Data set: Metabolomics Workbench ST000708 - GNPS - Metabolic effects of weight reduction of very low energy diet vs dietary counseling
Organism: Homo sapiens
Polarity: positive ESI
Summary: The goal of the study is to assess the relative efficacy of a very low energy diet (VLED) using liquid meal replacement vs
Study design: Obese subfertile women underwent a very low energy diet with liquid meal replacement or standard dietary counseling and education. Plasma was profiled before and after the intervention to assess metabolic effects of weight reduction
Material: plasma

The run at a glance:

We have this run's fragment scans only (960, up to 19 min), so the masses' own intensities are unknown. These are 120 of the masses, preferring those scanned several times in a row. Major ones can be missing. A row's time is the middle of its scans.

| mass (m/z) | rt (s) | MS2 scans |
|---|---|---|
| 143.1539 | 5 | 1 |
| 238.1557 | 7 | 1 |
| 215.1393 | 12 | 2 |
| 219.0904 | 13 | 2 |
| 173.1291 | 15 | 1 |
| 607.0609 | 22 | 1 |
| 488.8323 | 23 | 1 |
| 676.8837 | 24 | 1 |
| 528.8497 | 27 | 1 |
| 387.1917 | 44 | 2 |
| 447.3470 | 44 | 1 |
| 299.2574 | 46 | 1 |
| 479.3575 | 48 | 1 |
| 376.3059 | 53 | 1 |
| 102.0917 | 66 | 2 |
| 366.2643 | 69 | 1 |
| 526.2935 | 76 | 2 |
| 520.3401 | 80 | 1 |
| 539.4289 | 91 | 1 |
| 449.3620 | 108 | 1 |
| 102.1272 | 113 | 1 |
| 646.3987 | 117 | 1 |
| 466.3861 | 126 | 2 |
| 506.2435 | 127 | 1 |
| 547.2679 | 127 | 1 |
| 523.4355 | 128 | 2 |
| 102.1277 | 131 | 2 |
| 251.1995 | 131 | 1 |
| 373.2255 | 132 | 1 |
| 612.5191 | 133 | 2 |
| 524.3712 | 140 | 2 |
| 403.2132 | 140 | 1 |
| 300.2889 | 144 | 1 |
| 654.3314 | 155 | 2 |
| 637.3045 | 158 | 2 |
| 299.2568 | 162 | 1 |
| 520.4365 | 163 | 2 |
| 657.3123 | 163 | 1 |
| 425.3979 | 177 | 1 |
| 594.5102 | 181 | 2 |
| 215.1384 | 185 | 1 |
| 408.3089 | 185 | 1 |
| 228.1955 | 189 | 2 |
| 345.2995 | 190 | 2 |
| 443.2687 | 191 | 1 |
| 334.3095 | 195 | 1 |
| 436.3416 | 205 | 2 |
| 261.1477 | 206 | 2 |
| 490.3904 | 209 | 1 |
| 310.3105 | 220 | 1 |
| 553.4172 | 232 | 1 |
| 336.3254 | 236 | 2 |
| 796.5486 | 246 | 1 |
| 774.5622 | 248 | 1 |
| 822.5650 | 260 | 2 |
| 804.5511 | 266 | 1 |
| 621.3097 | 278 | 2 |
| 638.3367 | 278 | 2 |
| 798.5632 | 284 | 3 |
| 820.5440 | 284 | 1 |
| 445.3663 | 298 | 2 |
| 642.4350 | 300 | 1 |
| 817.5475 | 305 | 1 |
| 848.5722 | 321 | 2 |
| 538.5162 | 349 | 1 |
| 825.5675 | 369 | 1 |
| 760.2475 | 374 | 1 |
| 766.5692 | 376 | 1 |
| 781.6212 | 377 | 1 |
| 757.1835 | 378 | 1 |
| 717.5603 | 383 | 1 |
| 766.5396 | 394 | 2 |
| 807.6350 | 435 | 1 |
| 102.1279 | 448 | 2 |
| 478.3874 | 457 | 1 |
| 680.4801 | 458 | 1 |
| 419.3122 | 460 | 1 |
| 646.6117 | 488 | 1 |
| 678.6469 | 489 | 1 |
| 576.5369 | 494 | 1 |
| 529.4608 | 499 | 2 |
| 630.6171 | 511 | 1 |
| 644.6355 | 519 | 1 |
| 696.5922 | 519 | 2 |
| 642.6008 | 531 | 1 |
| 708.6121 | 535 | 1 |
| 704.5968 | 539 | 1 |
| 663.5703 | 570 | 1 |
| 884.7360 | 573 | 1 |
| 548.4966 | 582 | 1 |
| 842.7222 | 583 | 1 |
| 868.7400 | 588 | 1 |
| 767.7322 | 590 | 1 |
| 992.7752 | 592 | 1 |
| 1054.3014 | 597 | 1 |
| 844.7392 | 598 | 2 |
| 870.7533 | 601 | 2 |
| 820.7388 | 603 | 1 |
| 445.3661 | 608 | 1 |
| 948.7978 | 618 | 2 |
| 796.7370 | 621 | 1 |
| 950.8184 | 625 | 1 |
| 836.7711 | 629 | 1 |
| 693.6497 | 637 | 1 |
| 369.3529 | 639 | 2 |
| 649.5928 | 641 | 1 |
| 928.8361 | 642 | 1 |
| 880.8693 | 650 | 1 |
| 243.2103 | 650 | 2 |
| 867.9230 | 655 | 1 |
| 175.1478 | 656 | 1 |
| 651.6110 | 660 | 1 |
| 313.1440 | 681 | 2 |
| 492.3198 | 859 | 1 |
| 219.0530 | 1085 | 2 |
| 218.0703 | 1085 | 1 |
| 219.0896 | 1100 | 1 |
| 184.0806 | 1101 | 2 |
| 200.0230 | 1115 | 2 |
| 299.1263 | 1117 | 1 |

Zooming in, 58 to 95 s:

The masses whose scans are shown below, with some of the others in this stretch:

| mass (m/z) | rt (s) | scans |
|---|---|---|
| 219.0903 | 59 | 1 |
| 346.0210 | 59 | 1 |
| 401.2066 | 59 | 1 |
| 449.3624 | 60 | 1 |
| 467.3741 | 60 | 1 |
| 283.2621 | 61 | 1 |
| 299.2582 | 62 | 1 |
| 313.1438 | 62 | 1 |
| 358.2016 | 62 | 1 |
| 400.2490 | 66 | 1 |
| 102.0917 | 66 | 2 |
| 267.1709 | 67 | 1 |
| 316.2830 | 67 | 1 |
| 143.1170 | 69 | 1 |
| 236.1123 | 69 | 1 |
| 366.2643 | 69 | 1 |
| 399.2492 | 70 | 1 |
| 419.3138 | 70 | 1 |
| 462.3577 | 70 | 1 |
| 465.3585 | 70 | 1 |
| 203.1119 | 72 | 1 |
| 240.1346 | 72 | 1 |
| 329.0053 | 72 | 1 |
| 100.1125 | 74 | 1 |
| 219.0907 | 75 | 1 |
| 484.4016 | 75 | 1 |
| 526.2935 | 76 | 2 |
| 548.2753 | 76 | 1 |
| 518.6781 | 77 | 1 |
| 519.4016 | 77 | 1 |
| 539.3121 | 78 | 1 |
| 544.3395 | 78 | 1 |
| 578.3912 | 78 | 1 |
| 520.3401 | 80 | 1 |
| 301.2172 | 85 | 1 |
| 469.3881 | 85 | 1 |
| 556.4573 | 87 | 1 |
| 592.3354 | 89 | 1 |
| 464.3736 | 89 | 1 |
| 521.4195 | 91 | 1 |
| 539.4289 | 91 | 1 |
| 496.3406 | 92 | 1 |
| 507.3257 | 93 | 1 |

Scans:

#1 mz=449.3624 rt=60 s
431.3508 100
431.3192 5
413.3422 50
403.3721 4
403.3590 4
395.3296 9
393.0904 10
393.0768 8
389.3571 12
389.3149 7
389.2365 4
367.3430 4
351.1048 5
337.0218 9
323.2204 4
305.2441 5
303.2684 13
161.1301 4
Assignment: Precursor loses H2O to 431.3508, 2 H2O to 413.3422. Ranked ion formulas (unconfirmed): C28H49O4+ 0.96. Top candidate: [M+H]+ of C28H48O4. Assuming C28H49O4+: fragments: 431.3508 C28H47O3+, 413.3422 C28H45O2+, 403.3590 C27H47O2+, 395.3296 C28H43O+, 303.2684 C21H35O+. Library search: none.

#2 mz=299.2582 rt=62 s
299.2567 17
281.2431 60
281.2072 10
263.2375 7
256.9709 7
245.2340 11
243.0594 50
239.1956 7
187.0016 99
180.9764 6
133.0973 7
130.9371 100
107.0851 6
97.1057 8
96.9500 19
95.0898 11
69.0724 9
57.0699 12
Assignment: The ion is C18H35O3+. A better scan would help confirm this. Some main peaks are unassigned, so the spectrum may be mixed.

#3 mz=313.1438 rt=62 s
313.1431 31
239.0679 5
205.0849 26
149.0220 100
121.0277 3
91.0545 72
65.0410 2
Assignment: [M+H]+ of C19H20O4; probably Benzyl butyl phthalate, CCCCOC(=O)c1ccccc1C(=O)OCc1ccccc1 or a near isomer. (p = 0.81).
Peak assignments:
- 313.1431 precursor
- 205.0849 C12H13O3+
- 149.0220 C8H5O3+
- 91.0545 C7H7+
Chance of each structure for C19H20O4 [M+H]+:
- Benzyl butyl phthalate, CCCCOC(=O)c1ccccc1C(=O)OCc1ccccc1 (45%)
- none of these (55%)

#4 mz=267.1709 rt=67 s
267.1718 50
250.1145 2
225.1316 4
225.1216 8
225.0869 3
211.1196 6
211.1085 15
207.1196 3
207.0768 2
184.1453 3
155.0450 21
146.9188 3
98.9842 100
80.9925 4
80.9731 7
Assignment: Tentatively Tributyl phosphate, CCCCOP(=O)(OCCCC)OCCCC (C12H27O4P, [M+H]+). A better scan would help confirm this. (p = 0.60).
Peak assignments:
- 267.1718 precursor
- 211.1085 C8H20O4P+
- 98.9842 H4O4P+
- 80.9731 H2O3P+
Chance of each structure for C12H27O4P [M+H]+:
- Tributyl phosphate, CCCCOP(=O)(OCCCC)OCCCC (60%)
- Triisobutyl phosphate, CC(C)COP(=O)(OCC(C)C)OCC(C)C (5%)
- butyl bis(2-methylpropyl) phosphate, CCCCOP(=O)(OCC(C)C)OCC(C)C (3%)
- dibutyl tert-butyl phosphate, CCCCOP(=O)(OCCCC)OC(C)(C)C (3%)
- none of these (29%)

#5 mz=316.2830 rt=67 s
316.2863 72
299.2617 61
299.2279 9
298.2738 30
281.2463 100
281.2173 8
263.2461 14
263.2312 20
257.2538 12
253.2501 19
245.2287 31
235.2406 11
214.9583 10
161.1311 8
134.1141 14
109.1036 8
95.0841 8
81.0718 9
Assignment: The ion is C18H38NO3+.

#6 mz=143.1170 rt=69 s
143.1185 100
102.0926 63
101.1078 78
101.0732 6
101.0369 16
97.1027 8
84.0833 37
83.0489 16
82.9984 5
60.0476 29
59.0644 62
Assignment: Ion formula probably C7H15N2O+. This spectrum alone may not be enough to confirm it.

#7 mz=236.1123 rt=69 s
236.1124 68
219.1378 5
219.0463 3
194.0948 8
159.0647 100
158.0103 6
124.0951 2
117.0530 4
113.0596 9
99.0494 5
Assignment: [M+NH4]+ of C9H14O6; probably triacetin, CC(=O)OCC(COC(C)=O)OC(C)=O or a near isomer. (p = 0.78).
Peak assignments:
- 236.1124 precursor
- 159.0647 C7H11O4+
- 113.0596 C6H9O2+
Chance of each structure for C9H14O6 [M+NH4]+:
- triacetin, CC(=O)OCC(COC(C)=O)OC(C)=O (39%)
- none of these (61%)

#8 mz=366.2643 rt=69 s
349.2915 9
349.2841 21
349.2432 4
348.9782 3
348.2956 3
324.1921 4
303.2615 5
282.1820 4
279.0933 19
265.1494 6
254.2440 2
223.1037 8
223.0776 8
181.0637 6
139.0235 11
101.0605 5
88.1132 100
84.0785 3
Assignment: Ion formula probably C21H36NO4+. A better scan would help confirm this.

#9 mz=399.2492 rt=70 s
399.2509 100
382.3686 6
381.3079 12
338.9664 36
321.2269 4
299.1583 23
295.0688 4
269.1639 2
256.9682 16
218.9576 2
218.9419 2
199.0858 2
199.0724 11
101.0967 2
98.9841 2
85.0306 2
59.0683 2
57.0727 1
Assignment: The ion is C18H40O7P+. A better scan would help confirm this.

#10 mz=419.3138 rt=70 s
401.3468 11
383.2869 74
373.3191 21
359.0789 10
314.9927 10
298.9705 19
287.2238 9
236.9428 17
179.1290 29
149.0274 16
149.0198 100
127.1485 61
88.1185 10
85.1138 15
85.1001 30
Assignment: By mass alone: 127.1485 C9H19+, 85.1001 C6H13+. No confident formula. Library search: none.

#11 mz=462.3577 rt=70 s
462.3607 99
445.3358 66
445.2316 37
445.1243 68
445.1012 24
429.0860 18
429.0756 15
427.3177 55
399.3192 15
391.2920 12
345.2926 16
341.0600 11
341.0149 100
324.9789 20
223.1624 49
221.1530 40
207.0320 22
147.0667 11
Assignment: Ion formula probably C28H48NO4+. A better scan would help confirm this. Some main peaks are unassigned, so the spectrum may be mixed.

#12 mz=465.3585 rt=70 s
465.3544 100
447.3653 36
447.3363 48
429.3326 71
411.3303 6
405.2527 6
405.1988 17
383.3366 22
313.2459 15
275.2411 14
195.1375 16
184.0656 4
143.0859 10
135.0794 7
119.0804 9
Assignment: Ion formula probably C28H49O5+.

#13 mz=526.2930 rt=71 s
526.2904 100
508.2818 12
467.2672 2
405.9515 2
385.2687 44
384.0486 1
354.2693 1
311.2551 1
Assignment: The ion is C27H45NO7P+.

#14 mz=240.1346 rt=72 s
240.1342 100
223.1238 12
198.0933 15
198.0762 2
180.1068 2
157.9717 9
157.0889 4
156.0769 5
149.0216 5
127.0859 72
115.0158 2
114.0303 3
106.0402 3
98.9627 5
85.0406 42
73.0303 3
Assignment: By mass alone: 85.0406 C3H5N2O+. Ranked ion formulas (unconfirmed): C11H18N3O3+ 0.29. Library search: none.

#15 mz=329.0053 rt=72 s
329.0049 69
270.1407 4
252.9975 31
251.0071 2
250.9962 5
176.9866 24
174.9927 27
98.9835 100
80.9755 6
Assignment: No confident formula. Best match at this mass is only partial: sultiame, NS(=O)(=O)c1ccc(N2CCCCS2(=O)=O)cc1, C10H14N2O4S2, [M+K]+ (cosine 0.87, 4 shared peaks).

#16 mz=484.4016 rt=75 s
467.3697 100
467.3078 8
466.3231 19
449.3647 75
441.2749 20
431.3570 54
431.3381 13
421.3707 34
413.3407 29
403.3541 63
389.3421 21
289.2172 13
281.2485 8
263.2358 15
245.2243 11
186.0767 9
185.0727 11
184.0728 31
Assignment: Precursor loses H2O + NH3 to 449.3647. Ranked ion formulas (unconfirmed): C28H54NO5+ 0.86. Top candidate: [M+H]+ of C28H53NO5. Assuming C28H54NO5+: peaks explained: 467.3697 C28H51O5+, 449.3647 C28H49O4+, 413.3407 C28H45O2+, 403.3541 C27H47O2+, 389.3421 C26H45O2+, 281.2485 C18H33O2+, 263.2358 C18H31O+, 245.2243 C18H29+. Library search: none.

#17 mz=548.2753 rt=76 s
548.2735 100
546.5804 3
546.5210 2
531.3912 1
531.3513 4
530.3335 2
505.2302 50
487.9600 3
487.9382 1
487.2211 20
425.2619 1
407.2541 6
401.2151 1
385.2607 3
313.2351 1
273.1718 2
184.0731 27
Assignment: The ion is C27H44NNaO7P+. A better scan would help confirm this. (p = 0.95).
Peak assignments:
- 548.2735 precursor
- 505.2302 C25H39NaO7P+
- 487.2211 C25H37NaO6P+
- 407.2541 C25H36NaO3+

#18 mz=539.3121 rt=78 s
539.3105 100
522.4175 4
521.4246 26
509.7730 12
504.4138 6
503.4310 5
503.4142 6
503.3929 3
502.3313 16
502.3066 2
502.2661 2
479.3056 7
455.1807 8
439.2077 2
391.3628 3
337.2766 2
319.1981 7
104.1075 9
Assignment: By mass alone: 104.1075 C5H14NO+. Often a marker: 104.1075 (choline); isomers are possible. No confident formula. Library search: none.

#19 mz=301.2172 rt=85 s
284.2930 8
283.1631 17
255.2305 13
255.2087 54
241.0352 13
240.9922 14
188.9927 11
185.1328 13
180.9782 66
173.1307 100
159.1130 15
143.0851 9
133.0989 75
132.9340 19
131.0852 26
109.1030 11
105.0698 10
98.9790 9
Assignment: By mass alone: 143.0851 C11H11+, 131.0852 C10H11+, 105.0698 C8H9+. No confident formula. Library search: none.

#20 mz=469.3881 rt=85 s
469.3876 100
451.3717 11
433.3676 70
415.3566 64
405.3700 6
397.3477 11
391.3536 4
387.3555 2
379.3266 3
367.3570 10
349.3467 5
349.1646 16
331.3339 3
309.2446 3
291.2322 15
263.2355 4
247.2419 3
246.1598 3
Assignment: Likely formula C28H52O5 ([M+H]+, ion C28H53O5+). (p = 0.86).
Peak assignments:
- 469.3876 precursor
- 433.3676 C28H49O3+
- 415.3566 C28H47O2+
- 405.3700 C27H49O2+
- 397.3477 C28H45O+
- 391.3536 C26H47O2+
- 367.3570 C24H47O2+
- 349.3467 C24H45O+
- 331.3339 C24H43+
- 263.2355 C18H31O+
- 247.2419 C18H31+

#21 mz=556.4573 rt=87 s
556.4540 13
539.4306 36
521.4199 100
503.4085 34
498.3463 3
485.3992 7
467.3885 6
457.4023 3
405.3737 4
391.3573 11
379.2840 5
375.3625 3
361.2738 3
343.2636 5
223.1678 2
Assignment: Ion formula probably C32H62NO6+. (p = 0.59).
Peak assignments:
- 556.4540 precursor
- 539.4306 C32H59O6+
- 521.4199 C32H57O5+
- 503.4085 C32H55O4+
- 485.3992 C32H53O3+
- 467.3885 C32H51O2+
- 391.3573 C26H47O2+
Chance of each structure for C32H58O6 [M+NH4]+:
- 13,20-dioxodotriacontanedioic acid, O=C(O)CCCCCCCCCCCC(=O)CCCCCCC(=O)CCCCCCCCCCCC(=O)O (34%)
- none of these (66%)

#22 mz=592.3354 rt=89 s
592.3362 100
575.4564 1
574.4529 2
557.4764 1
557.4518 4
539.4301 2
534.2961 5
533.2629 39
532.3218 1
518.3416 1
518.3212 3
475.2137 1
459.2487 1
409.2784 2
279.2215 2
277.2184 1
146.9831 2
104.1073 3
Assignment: Likely formula C30H52NO7P ([M+Na]+, ion C30H52NNaO7P+). A better scan would help confirm this. (p = 0.83).
Peak assignments:
- 592.3362 precursor
- 533.2629 C27H43NaO7P+
- 146.9831 C4H4O4P+
- 104.1073 C5H14NO+

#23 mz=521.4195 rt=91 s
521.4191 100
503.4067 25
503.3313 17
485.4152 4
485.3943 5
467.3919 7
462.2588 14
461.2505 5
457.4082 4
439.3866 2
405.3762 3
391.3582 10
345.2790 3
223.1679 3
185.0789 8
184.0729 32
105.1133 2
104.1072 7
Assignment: Precursor loses H2O to 503.4067. By mass alone: 104.1072 C5H14NO+. Often a marker: 104.1072 (choline); isomers are possible. No confident formula. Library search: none.

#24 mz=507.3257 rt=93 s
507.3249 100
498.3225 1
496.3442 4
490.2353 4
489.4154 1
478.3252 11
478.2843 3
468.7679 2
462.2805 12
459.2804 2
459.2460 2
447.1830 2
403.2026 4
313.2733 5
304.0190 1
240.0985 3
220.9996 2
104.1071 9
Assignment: By mass alone: 104.1071 C5H14NO+. Often a marker: 104.1071 (choline); isomers are possible. No confident formula. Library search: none.

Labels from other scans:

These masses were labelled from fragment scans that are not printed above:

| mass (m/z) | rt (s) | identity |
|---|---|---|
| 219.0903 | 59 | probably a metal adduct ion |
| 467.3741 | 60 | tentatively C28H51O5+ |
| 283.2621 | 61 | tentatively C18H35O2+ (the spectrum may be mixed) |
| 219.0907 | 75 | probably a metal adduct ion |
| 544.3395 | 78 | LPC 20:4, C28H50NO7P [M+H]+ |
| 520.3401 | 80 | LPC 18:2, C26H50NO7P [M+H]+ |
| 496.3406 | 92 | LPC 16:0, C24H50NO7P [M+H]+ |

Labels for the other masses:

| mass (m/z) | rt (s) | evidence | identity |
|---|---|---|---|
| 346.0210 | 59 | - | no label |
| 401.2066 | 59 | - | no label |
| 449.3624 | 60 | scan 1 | no label |
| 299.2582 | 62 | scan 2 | probably C18H35O3+ (the spectrum may be mixed) |
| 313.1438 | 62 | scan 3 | likely Benzyl butyl phthalate or an isomer, C19H20O4 [M+H]+, usually a lab contaminant |
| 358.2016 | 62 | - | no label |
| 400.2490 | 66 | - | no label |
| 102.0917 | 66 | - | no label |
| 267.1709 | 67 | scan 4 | tentatively Tributyl phosphate, C12H27O4P [M+H]+, usually a lab contaminant |
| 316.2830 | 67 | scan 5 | probably C18H38NO3+ |
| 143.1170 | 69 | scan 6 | tentatively C7H15N2O+ |
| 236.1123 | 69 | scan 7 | likely triacetin or an isomer, C9H14O6 [M+NH4]+ |
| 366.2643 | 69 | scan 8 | tentatively C21H36NO4+ |
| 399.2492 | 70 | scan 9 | probably C18H40O7P+ |
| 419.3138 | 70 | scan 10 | no label |
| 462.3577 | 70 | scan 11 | tentatively C28H48NO4+ (the spectrum may be mixed) |
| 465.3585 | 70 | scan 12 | tentatively C28H49O5+ |
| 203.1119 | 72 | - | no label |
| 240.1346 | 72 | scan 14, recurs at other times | no label (perhaps background, or a peak's tail) |
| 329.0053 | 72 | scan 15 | no label |
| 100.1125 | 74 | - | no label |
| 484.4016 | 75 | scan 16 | no label |
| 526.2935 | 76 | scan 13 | probably C27H45NO7P+ |
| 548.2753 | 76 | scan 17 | probably C27H44NNaO7P+ |
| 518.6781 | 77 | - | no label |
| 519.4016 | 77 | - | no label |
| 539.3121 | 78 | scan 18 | no label |
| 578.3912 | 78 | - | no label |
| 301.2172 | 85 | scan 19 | no label |
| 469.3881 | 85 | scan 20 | probably C28H52O5 [M+H]+ |
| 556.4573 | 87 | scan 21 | tentatively C32H62NO6+ |
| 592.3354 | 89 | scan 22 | probably C30H52NO7P [M+Na]+ |
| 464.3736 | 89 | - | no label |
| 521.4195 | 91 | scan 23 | no label |
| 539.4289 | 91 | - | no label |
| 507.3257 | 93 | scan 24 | no label |